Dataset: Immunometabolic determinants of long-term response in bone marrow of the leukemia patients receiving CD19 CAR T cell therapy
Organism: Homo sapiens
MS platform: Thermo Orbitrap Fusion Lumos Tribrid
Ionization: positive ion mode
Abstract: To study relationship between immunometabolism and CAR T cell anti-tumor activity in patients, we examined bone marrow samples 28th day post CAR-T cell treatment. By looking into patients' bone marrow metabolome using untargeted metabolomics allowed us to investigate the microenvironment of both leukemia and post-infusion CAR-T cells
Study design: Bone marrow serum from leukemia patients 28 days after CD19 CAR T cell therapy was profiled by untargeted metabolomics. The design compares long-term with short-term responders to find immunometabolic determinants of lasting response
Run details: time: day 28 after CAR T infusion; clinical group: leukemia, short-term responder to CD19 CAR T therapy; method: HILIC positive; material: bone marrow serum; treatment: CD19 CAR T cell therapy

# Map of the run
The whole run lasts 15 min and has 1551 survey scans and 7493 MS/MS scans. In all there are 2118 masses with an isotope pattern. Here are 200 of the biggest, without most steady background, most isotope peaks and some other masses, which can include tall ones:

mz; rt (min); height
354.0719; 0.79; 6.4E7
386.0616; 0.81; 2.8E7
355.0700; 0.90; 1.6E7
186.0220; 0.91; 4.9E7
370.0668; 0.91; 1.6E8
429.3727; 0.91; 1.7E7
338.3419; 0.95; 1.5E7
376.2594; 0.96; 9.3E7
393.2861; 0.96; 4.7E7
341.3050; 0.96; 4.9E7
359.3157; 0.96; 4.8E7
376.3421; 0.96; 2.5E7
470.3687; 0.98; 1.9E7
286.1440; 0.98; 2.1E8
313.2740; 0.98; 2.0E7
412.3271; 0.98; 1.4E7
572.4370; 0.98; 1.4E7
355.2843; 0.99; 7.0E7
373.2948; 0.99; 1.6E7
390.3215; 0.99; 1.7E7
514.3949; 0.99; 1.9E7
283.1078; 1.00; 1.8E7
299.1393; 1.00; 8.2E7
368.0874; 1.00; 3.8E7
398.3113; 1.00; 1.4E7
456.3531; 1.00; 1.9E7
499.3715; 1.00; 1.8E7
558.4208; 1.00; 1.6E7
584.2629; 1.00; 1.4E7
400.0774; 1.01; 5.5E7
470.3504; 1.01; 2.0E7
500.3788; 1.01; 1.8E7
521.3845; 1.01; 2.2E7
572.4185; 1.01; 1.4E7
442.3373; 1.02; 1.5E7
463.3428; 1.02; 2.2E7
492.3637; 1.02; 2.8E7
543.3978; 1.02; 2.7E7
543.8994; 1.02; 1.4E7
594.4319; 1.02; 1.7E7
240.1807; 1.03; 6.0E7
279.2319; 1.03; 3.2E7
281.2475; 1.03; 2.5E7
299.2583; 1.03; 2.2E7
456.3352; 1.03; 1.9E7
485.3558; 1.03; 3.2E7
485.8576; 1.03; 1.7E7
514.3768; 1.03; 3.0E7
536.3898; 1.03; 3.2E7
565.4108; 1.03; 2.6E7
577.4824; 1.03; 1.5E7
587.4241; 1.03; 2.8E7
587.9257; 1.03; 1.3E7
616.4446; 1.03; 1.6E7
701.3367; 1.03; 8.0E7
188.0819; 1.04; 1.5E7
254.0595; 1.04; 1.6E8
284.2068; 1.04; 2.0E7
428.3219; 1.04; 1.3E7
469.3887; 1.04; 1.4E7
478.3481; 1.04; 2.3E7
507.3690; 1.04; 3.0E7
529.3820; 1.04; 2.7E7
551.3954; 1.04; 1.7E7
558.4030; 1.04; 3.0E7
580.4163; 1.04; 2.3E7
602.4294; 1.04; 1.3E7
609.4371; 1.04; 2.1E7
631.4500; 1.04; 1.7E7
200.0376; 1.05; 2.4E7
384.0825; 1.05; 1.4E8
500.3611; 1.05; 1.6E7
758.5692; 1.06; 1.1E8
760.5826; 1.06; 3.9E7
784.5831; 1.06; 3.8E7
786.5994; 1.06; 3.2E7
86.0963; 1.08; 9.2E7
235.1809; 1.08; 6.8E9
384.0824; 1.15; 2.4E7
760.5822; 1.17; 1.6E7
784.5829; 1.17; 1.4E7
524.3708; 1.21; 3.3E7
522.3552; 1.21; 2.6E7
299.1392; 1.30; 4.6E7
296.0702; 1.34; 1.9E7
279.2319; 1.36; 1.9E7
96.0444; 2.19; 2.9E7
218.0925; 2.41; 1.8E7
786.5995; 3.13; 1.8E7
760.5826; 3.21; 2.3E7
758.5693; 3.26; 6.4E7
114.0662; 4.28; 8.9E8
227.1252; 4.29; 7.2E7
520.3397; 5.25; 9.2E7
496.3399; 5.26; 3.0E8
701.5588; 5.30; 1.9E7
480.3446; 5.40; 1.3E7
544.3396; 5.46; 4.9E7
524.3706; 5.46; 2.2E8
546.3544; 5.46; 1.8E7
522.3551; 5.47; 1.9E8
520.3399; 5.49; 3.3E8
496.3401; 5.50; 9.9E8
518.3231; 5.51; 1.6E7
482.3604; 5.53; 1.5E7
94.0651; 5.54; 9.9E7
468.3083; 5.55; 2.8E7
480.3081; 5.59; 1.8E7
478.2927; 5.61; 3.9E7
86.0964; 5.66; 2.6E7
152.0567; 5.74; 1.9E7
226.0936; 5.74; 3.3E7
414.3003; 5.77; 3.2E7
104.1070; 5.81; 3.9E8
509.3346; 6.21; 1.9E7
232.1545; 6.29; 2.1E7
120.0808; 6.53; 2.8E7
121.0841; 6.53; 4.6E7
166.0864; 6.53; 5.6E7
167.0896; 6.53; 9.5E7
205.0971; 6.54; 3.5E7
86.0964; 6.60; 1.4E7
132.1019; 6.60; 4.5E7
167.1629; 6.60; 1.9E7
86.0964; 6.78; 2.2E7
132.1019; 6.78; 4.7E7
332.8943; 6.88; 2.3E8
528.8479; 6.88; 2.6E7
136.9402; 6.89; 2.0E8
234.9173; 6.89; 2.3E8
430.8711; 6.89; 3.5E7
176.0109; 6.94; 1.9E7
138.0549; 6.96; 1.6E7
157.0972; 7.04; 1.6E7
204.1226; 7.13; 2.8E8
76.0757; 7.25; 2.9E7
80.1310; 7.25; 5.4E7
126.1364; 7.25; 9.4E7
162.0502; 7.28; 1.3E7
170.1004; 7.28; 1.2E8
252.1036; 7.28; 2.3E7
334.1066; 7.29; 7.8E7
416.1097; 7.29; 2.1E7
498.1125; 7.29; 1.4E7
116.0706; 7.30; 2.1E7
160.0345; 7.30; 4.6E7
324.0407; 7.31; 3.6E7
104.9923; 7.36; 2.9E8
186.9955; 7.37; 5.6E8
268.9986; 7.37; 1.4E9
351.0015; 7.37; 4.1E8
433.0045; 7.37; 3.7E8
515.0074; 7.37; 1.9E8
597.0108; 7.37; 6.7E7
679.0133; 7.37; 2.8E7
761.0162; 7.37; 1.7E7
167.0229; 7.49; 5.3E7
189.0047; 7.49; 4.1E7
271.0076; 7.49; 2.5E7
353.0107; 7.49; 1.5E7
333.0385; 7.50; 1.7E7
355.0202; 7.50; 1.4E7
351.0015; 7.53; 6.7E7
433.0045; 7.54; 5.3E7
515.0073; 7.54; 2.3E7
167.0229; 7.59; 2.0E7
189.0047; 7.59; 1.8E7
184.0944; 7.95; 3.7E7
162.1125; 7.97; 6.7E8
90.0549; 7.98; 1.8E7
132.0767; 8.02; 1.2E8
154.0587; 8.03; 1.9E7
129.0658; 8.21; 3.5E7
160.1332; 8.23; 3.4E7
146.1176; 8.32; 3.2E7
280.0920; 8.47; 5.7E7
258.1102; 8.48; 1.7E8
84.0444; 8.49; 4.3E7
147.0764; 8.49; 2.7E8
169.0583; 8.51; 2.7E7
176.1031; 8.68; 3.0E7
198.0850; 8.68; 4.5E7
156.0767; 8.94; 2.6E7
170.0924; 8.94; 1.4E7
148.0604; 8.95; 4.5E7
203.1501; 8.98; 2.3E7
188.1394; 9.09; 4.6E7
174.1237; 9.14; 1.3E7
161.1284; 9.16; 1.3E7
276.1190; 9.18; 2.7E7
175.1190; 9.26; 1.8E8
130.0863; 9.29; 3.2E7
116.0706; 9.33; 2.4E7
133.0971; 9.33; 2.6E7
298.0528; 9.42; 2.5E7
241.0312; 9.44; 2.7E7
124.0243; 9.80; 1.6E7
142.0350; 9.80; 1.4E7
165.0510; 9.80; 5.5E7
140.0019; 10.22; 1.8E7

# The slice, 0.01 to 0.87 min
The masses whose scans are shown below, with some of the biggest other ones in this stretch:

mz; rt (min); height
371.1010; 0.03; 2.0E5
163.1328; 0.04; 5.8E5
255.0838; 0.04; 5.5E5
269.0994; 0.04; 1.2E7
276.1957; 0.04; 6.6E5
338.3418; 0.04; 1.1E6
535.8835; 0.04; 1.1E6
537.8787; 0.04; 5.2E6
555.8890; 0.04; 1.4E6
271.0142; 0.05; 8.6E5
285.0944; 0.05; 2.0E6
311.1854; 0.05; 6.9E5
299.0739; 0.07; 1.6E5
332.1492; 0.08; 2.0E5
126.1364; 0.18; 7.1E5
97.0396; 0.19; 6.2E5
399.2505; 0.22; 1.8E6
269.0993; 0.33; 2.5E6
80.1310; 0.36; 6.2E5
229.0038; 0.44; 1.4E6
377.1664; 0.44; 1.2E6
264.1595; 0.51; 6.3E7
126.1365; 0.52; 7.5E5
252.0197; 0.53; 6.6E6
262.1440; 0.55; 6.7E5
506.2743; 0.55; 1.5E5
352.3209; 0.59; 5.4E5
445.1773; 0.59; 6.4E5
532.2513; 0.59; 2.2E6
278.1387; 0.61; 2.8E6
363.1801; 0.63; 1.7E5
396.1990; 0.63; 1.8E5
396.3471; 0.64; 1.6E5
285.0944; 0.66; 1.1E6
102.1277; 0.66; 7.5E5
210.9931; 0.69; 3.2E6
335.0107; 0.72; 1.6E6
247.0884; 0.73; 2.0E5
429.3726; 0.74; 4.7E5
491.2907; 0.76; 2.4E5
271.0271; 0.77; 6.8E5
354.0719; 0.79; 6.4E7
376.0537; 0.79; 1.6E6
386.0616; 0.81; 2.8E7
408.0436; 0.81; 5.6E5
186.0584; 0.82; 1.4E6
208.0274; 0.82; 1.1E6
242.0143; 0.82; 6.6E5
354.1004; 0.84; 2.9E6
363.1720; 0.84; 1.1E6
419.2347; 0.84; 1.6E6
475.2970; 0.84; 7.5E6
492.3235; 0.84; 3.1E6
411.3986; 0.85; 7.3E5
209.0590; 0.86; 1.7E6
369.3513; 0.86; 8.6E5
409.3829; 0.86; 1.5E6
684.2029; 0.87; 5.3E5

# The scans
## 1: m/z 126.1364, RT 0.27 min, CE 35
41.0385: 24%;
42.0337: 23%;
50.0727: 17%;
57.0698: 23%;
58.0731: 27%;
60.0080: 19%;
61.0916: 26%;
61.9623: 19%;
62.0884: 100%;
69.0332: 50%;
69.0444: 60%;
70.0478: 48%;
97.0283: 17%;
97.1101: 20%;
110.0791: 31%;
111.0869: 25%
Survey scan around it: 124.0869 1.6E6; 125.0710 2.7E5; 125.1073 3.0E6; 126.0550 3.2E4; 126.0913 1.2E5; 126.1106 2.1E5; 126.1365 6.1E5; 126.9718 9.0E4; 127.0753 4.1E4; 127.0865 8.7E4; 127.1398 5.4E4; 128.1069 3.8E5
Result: Neutral losses: C5H8 to 58.0731. Formula: undetermined. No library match.

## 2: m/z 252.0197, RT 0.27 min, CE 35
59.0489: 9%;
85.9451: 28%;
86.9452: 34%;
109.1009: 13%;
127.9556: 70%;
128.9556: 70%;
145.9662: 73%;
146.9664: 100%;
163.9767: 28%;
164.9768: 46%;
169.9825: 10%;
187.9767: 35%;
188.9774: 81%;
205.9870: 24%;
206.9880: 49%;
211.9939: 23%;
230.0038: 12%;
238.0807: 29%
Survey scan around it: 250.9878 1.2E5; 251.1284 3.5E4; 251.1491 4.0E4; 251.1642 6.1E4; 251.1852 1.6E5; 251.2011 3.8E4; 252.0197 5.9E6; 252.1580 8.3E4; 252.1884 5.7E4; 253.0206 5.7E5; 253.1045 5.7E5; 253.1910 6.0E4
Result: Reads as inorganic or metal-containing ion. (p = 0.80)

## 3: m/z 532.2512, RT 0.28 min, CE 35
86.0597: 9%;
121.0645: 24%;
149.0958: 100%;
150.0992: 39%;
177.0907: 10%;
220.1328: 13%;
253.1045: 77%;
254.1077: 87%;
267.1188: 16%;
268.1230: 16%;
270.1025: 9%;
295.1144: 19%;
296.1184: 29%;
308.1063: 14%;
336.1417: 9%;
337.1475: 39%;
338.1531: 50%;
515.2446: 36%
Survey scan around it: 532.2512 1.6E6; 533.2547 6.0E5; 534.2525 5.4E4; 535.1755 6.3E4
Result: Low-mass fragments fit 149.0958 C10H13O+, 121.0645 C8H9O+, 86.0597 C4H8NO+. Formula: undetermined. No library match.

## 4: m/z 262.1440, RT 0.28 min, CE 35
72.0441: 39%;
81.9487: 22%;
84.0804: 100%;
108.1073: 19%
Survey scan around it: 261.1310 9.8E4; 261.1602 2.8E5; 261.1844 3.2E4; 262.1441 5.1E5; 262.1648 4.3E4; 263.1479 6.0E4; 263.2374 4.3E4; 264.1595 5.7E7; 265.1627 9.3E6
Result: Ion formula probably C15H20NO3+. A better scan would help confirm this. (p = 0.78).
Annotated peaks:
  72.0441: C3H6NO+ (C12H14O2 lost)
  84.0804: C5H10N+ (C10H10O3 lost)

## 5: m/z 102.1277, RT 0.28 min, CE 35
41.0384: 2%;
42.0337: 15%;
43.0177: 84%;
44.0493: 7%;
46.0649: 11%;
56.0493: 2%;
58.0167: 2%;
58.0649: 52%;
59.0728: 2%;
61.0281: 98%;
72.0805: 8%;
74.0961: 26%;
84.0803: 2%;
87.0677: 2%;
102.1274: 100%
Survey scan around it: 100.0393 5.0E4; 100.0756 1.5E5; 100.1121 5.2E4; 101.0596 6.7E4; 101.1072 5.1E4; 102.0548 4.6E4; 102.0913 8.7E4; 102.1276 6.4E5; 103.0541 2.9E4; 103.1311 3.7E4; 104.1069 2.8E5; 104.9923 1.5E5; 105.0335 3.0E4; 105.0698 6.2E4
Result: Composition C6H16N+; not identified further.

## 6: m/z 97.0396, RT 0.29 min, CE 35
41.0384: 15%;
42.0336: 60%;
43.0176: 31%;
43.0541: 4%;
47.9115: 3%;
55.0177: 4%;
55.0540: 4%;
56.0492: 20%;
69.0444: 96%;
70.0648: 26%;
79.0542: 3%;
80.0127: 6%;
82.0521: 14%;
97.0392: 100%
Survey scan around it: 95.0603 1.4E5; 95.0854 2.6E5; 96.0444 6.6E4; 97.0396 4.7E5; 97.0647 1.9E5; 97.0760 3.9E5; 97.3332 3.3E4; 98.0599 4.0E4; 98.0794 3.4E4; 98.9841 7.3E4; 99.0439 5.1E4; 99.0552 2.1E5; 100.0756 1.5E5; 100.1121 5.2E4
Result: Ion C4H5N2O+, likely [M+H]+ of C4H4N2O; structure open. (p = 0.90) The spectrum may be mixed.
Annotated peaks:
  41.0384: C3H5+ (CN2O lost)
  42.0336: C2H4N+ (C2HNO lost)
  43.0176: C2H3O+ (C2H2N2 lost)
  69.0444: C3H5N2+ (CO lost)
  80.0127: C4H2NO+ (NH3 lost)
  97.0392: C4H5N2O+ (precursor)
Chance of each structure for C4H4N2O [M+H]+:
  0.09 1H-imidazole-5-carbaldehyde, O=Cc1cnc[nH]1
  0.03 Pyrimidone, Oc1ncccn1
  0.88 none of these

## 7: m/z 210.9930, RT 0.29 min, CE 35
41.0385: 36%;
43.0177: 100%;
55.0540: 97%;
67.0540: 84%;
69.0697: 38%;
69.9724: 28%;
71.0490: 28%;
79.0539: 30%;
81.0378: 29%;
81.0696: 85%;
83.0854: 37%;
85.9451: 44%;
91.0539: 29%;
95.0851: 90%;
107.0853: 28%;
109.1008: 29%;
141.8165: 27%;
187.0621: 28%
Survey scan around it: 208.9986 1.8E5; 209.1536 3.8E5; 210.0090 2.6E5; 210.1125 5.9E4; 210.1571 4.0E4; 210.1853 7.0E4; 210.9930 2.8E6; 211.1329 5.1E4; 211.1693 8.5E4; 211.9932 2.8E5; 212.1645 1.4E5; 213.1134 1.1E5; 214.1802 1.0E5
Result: Formula: undetermined. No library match.

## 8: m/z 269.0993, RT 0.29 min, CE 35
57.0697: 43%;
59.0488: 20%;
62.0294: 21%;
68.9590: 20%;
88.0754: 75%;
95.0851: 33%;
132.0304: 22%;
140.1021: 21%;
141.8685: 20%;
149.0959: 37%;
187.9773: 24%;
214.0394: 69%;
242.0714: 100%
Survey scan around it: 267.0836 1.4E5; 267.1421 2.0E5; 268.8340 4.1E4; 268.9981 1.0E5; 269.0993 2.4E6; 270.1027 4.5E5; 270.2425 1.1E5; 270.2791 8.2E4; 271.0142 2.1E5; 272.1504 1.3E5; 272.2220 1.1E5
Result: Ion formula probably C17H17OS+. A better scan would help confirm this. Some main peaks are unassigned, so the spectrum may be mixed.

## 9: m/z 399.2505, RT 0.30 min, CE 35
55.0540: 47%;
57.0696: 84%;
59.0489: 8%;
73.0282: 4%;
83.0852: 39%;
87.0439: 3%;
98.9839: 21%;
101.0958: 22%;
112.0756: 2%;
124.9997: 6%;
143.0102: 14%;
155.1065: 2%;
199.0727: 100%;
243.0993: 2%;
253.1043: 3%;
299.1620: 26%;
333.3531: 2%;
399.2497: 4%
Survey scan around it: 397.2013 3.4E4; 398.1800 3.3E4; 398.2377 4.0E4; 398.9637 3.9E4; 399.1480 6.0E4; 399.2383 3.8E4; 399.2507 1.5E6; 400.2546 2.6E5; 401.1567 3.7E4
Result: [M+H]+ of C18H39O7P; best candidate, uncertain: Tri(butoxyethyl)phosphate, CCCCOCCOP(=O)(OCCOCCCC)OCCOCCCC. (p = 0.55).
Annotated peaks:
  55.0540: C4H7+
  57.0696: C4H9+
  59.0489: C3H7O+
  83.0852: C6H11+
  98.9839: H4O4P+
  101.0958: C6H13O+
  124.9997: C2H6O4P+
  143.0102: C2H8O5P+
  199.0727: C6H16O5P+
  399.2497: C18H40O7P+ (precursor)
Chance of each structure for C18H39O7P [M+H]+:
  0.55 Tri(butoxyethyl)phosphate, CCCCOCCOP(=O)(OCCOCCCC)OCCOCCCC
  0.45 none of these

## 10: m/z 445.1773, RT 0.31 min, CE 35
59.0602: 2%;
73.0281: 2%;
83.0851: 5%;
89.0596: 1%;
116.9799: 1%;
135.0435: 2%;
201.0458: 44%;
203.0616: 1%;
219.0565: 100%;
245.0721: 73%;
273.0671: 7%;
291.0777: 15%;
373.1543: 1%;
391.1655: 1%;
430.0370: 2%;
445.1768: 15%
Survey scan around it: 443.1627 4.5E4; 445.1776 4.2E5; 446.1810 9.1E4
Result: Ranked ion formulas (unconfirmed): C24H30O6P+ 0.75. The first would be C24H29O6P as [M+H]+. Assuming C24H30O6P+: assigned product ions: 291.0777 C15H16O4P+, 273.0671 C15H14O3P+, 83.0851 C6H11+. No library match.

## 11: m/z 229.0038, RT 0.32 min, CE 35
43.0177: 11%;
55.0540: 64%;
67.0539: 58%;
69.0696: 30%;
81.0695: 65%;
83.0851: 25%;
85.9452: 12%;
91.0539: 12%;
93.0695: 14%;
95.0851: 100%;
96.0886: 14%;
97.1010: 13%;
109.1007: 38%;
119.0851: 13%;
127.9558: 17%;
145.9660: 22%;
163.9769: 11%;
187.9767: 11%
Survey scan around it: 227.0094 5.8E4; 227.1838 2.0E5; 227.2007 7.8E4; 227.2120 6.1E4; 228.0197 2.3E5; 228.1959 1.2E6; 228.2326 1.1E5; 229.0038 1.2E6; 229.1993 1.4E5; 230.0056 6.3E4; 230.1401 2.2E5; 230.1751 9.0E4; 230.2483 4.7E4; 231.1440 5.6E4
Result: Formula: undetermined. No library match.

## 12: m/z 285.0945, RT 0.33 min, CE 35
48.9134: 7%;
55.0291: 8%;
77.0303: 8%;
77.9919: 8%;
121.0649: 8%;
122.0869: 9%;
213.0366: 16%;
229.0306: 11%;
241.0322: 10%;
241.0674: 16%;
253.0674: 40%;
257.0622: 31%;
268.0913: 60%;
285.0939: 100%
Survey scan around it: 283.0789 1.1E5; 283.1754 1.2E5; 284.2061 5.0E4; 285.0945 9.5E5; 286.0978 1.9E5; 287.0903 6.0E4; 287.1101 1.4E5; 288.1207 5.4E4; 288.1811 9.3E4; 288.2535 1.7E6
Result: Neutral losses: C2H4 to 257.0622, CH4O to 253.0674, C4H8 to 229.0306. Ranked ion formulas (unconfirmed): C17H17O2S+ 0.50; C11H18NaO7+ 0.43. The first would be C17H16O2S as [M+H]+. Assuming C17H17O2S+: assigned product ions: 257.0622 C15H13O2S+, 253.0674 C16H13OS+, 241.0674 C15H13OS+, 229.0306 C13H9O2S+, 213.0366 C13H9OS+, 121.0649 C8H9O+. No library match.

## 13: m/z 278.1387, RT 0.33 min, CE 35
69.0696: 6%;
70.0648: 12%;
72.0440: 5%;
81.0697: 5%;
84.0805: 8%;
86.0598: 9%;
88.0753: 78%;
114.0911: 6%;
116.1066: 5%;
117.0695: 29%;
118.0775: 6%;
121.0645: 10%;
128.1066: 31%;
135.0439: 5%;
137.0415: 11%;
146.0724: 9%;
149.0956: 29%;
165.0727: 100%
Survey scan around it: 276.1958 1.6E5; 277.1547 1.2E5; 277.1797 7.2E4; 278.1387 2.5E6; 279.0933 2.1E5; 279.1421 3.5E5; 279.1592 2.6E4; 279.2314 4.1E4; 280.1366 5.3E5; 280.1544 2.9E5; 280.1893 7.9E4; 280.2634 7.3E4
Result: Ion C15H20NO4+, likely [M+H]+ of C15H19NO4; structure open. A better scan would help confirm this. (p = 0.91).
Annotated peaks:
  69.0696: C5H9+
  70.0648: C4H8N+
  72.0440: C3H6NO+
  81.0697: C6H9+ (C9H11NO4 lost)
  84.0805: C5H10N+ (C10H10O4 lost)
  86.0598: C4H8NO+ (C11H12O3 lost)
  88.0753: C4H10NO+ (C11H10O3 lost)
  114.0911: C6H12NO+ (C9H8O3 lost)
  116.1066: C6H14NO+ (C9H6O3 lost)
  117.0695: C9H9+ (C6H11NO4 lost)
  121.0645: C8H9O+ (C7H11NO3 lost)
  128.1066: C7H14NO+ (C8H6O3 lost)
  135.0439: C8H7O2+ (C7H13NO2 lost)
  149.0956: C10H13O+ (C5H7NO3 lost)

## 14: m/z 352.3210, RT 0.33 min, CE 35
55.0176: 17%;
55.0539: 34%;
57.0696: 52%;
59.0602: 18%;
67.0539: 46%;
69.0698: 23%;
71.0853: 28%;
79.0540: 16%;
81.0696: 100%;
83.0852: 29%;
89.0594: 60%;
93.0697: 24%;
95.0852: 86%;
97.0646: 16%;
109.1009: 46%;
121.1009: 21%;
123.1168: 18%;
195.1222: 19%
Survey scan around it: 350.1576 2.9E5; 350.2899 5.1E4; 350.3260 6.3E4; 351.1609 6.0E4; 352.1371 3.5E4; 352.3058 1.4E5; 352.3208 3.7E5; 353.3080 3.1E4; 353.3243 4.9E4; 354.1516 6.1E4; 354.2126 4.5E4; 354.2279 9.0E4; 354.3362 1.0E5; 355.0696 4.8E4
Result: Ion C22H42NO2+, likely [M+NH4]+ of C22H38O2; structure open. (p = 0.72).
Annotated peaks:
  55.0176: C3H3O+
  55.0539: C4H7+
  57.0696: C4H9+
  67.0539: C5H7+
  69.0698: C5H9+
  71.0853: C5H11+
  79.0540: C6H7+
  81.0696: C6H9+
  83.0852: C6H11+
  93.0697: C7H9+
  95.0852: C7H11+
  97.0646: C6H9O+
  109.1009: C8H13+
  121.1009: C9H13+
  123.1168: C9H15+

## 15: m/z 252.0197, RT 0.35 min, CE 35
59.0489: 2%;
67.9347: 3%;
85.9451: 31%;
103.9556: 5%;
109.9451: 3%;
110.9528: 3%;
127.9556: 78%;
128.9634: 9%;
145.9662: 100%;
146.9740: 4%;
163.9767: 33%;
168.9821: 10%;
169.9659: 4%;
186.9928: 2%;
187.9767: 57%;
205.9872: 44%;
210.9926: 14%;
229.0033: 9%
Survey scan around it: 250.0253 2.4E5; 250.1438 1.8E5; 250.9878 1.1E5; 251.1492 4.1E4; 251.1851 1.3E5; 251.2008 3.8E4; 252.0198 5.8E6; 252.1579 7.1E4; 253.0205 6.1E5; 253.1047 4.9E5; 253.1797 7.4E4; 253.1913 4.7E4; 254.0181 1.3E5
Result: Reads as inorganic or metal-containing ion. (p = 0.80)

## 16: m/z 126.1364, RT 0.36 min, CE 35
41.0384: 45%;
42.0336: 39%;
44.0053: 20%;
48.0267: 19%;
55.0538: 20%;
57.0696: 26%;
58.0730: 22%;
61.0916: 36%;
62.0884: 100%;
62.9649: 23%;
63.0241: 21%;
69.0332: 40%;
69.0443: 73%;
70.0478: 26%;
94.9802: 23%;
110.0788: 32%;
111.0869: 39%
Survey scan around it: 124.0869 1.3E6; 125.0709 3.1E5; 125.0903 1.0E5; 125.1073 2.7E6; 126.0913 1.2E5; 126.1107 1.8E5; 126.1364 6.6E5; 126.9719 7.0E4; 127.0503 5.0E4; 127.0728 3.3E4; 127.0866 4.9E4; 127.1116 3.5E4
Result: Neutral losses: C5H8 to 58.0730. Formula: undetermined. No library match.

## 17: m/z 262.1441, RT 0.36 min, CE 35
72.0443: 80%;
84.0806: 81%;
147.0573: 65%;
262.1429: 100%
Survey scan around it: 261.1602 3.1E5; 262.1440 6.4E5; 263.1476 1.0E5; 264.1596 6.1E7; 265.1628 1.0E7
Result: Ion formula probably C15H20NO3+. A better scan would help confirm this. (p = 0.87).
Annotated peaks:
  72.0443: C3H6NO+ (C12H14O2 lost)
  84.0806: C5H10N+ (C10H10O3 lost)
  262.1429: C15H20NO3+ (precursor)

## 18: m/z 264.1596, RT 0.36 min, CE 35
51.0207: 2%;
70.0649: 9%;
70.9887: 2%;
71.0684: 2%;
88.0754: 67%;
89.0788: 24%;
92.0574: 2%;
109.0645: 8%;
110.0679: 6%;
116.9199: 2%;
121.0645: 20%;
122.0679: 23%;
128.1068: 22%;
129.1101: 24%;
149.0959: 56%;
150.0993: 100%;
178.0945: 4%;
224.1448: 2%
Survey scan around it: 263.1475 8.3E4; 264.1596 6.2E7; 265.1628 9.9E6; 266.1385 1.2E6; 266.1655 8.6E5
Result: Ion C15H22NO3+, likely [M+H]+ of C15H21NO3; structure open. Some main peaks are unassigned, so the spectrum may be mixed.

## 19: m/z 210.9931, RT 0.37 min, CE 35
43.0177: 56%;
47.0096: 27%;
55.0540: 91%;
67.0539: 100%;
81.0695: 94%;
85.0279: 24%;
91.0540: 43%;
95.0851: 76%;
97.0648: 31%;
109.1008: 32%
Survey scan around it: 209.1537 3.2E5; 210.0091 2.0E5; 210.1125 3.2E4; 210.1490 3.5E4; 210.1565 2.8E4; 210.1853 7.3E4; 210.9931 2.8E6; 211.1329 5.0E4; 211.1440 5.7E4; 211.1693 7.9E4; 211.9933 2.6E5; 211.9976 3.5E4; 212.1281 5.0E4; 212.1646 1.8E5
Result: Formula: undetermined. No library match.

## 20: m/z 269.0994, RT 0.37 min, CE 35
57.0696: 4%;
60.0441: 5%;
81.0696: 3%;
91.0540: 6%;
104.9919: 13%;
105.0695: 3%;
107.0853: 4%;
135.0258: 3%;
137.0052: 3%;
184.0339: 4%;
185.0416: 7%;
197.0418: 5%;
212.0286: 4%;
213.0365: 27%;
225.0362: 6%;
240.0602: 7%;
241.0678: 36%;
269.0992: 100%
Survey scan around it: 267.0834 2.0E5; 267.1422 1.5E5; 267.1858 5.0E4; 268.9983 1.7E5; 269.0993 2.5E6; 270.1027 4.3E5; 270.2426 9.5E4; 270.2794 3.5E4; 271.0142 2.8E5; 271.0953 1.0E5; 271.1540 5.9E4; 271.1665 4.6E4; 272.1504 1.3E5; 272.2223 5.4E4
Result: Likely 2,4-Diethyl-thioxanthen-9-one, CCc1cc(CC)c2sc3ccccc3c(=O)c2c1 or a close isomer (C17H16OS, [M+H]+). (p = 0.88).
Annotated peaks:
  57.0696: C4H9+
  81.0696: C6H9+ (C11H8OS lost)
  91.0540: C7H7+ (C10H10OS lost)
  105.0695: C8H9+ (C9H8OS lost)
  107.0853: C8H11+ (C9H6OS lost)
  135.0258: C8H7S+ (C9H10O lost)
  137.0052: C7H5OS+ (C10H12 lost)
  184.0339: C12H8S+•
  185.0416: C12H9S+ (C5H8O lost)
  197.0418: C13H9S+ (C4H8O lost)
  213.0365: C13H9OS+ (C4H8 lost)
  225.0362: C14H9OS+ (C3H8 lost)
  240.0602: C15H12OS+•
  241.0678: C15H13OS+ (C2H4 lost)
  269.0992: C17H17OS+ (precursor)
Chance of each structure for C17H16OS [M+H]+:
  0.26 2,4-Diethyl-thioxanthen-9-one, CCc1cc(CC)c2sc3ccccc3c(=O)c2c1
  0.05 1,2-diethylthioxanthen-9-one, CCc1ccc2sc3ccccc3c(=O)c2c1CC
  0.03 2,7-diethylthioxanthen-9-one, CCc1ccc2sc3ccc(CC)cc3c(=O)c2c1
  0.03 1,4-diethylthioxanthen-9-one, CCc1ccc(CC)c2c(=O)c3ccccc3sc12
  0.63 none of these

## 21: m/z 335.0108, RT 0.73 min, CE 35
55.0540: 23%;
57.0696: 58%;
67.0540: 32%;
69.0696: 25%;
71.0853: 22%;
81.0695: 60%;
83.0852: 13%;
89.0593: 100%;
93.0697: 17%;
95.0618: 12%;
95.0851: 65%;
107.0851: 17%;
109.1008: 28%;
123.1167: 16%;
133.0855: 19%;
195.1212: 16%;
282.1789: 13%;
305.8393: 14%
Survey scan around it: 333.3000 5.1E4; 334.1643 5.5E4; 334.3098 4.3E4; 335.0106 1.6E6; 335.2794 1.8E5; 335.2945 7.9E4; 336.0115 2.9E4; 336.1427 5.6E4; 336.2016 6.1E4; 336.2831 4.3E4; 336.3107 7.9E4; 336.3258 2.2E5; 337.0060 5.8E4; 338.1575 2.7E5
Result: Low-mass fragments fit 133.0855 C6H13O3+, 123.1167 C9H15+, 109.1008 C8H13+, 107.0851 C8H11+, 95.0851 C7H11+, 93.0697 C7H9+, 89.0593 C4H9O2+, 83.0852 C6H11+, 81.0695 C6H9+, 71.0853 C5H11+, 69.0696 C5H9+, 67.0540 C5H7+, 57.0696 C4H9+, 55.0540 C4H7+. Formula: undetermined. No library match.

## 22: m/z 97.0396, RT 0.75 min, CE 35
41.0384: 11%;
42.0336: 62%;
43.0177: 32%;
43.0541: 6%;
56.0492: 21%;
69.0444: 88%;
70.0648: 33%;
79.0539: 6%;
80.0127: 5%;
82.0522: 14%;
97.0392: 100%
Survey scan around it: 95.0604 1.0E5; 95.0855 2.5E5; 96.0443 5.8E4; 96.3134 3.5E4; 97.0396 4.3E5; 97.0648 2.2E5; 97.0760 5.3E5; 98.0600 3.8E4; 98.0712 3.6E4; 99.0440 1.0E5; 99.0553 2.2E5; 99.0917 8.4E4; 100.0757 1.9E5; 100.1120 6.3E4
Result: Ion C4H5N2O+, likely [M+H]+ of C4H4N2O; structure open. (p = 0.90) The spectrum may be mixed.
Annotated peaks:
  41.0384: C3H5+ (CN2O lost)
  42.0336: C2H4N+ (C2HNO lost)
  43.0177: C2H3O+ (C2H2N2 lost)
  69.0444: C3H5N2+ (CO lost)
  80.0127: C4H2NO+ (NH3 lost)
  97.0392: C4H5N2O+ (precursor)
Chance of each structure for C4H4N2O [M+H]+:
  0.09 1H-imidazole-5-carbaldehyde, O=Cc1cnc[nH]1
  0.03 Pyrimidone, Oc1ncccn1
  0.88 none of these

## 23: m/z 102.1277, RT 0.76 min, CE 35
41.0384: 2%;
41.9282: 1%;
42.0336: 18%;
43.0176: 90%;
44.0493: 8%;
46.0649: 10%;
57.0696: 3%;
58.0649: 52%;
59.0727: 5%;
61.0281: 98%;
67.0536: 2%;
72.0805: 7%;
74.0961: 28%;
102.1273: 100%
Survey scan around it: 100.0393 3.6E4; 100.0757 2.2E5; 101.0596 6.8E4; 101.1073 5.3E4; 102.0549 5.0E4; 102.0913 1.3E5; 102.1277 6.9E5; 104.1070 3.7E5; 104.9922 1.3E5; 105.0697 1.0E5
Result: Composition C6H16N+; not identified further.

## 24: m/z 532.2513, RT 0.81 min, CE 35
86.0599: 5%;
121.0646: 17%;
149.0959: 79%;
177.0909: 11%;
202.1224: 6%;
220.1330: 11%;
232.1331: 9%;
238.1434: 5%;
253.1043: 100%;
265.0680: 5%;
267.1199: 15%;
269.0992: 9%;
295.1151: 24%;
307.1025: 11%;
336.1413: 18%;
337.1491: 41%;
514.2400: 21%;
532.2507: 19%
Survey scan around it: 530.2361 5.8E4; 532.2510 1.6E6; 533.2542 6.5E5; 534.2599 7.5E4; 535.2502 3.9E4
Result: Neutral losses: H2O to 514.2400. Ranked ion formulas (unconfirmed): C26H39NNaO9+ 0.82. The first would be C26H39NO9 as [M+Na]+. Assuming C26H39NNaO9+: fragment formulas: 514.2400 C26H37NNaO8+, 337.1491 C14H25O9+, 336.1413 C15H23NNaO6+, 295.1151 C13H20NaO6+, 269.0992 C11H18NaO6+, 267.1199 C12H20NaO5+, 265.0680 C11H14NaO6+, 253.1043 C11H18NaO5+, 238.1434 C13H20NO3+, 232.1331 C14H18NO2+, 220.1330 C13H18NO2+, 202.1224 C13H16NO+, 177.0909 C11H13O2+, 149.0959 C10H13O+, 121.0646 C8H9O+, 86.0599 C4H8NO+. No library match.

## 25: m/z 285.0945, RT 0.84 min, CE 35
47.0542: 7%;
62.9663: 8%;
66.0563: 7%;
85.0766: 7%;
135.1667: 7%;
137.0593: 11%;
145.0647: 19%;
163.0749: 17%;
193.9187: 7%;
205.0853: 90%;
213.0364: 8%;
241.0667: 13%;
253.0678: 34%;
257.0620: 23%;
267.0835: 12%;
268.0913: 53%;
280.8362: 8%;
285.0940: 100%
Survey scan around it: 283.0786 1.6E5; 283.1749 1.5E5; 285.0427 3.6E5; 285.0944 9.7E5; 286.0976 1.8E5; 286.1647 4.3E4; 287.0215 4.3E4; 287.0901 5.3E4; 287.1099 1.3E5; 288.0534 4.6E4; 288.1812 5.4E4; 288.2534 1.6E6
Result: Neutral losses: H2O to 267.0835, C2H4 to 257.0620, CH4O to 253.0678. Formula: undetermined. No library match.

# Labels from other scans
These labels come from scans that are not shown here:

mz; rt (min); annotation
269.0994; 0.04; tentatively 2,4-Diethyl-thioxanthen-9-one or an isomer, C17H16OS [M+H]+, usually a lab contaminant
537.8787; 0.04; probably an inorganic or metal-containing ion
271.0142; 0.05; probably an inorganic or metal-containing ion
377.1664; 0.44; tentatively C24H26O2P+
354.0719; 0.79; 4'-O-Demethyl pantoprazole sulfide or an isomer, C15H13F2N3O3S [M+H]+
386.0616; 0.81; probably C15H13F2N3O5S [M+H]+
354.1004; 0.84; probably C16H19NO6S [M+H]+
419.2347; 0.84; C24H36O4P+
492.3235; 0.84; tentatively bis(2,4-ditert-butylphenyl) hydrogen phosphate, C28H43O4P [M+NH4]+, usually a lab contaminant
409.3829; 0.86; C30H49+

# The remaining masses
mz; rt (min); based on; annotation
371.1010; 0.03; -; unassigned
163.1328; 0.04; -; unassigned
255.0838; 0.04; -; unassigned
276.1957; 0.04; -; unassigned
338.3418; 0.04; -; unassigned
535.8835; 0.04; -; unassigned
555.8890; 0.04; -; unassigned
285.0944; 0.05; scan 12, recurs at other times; unassigned (perhaps background, or a peak's tail)
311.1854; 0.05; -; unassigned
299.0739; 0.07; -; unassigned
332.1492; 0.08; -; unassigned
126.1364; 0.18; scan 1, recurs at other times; unassigned (perhaps background, or a peak's tail)
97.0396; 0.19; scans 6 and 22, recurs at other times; probably C4H4N2O [M+H]+ (the spectrum may be mixed) (perhaps background, or a peak's tail)
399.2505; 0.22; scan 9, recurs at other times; tentatively Tri(butoxyethyl)phosphate, C18H39O7P [M+H]+, usually a lab contaminant (perhaps background, or a peak's tail)
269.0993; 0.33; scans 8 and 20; likely 2,4-Diethyl-thioxanthen-9-one or an isomer, C17H16OS [M+H]+, usually a lab contaminant
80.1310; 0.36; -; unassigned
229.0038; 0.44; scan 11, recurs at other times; unassigned (perhaps background, or a peak's tail)
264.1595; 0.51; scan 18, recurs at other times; probably C15H21NO3 [M+H]+ (the spectrum may be mixed) (perhaps background, or a peak's tail)
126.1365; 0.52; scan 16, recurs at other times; unassigned (perhaps background, or a peak's tail)
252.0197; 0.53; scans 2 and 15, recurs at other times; probably an inorganic or metal-containing ion (perhaps background, or a peak's tail)
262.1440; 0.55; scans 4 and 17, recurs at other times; tentatively C15H20NO3+ (perhaps background, or a peak's tail)
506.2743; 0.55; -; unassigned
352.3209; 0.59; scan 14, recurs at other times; probably C22H38O2 [M+NH4]+ (perhaps background, or a peak's tail)
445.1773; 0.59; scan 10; unassigned
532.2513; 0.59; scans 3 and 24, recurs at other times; unassigned (perhaps background, or a peak's tail)
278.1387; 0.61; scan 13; probably C15H19NO4 [M+H]+
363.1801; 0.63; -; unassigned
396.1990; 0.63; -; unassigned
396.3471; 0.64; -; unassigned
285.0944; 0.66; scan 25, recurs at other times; unassigned (perhaps background, or a peak's tail)
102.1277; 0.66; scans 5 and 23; probably C6H16N+
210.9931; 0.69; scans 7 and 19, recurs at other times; unassigned (perhaps background, or a peak's tail)
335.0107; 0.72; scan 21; unassigned
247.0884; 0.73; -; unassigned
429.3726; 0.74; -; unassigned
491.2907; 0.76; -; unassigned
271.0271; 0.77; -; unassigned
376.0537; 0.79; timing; probably [M+Na]+ of the molecule that gives 354.0719 (4'-O-Demethyl pantoprazole sulfide or an isomer)
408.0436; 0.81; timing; probably [M+Na]+ of the molecule that gives 386.0616 (C15H13F2N3O5S)
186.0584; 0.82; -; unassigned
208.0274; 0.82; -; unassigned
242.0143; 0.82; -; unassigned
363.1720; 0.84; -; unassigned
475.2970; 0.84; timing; probably [M+H]+ of the molecule that gives 492.3235 (C28H43O4P), usually a lab contaminant
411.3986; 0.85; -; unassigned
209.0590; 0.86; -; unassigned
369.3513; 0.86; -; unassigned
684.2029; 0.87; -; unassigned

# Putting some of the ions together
- At 0.79 min, 2 masses probably come from one molecule, 4'-O-Demethyl pantoprazole sulfide or an isomer (C15H13F2N3O3S): 354.0719 [M+H]+ and 376.0537 [M+Na]+.
- At 0.81 min, 2 masses probably come from one molecule, C15H13F2N3O5S: 386.0616 [M+H]+ and 408.0436 [M+Na]+.
- At 0.84 min, 2 masses probably come from one molecule, tentatively bis(2,4-ditert-butylphenyl) hydrogen phosphate (C28H43O4P), usually a lab contaminant: 492.3235 [M+NH4]+ and 475.2970 [M+H]+.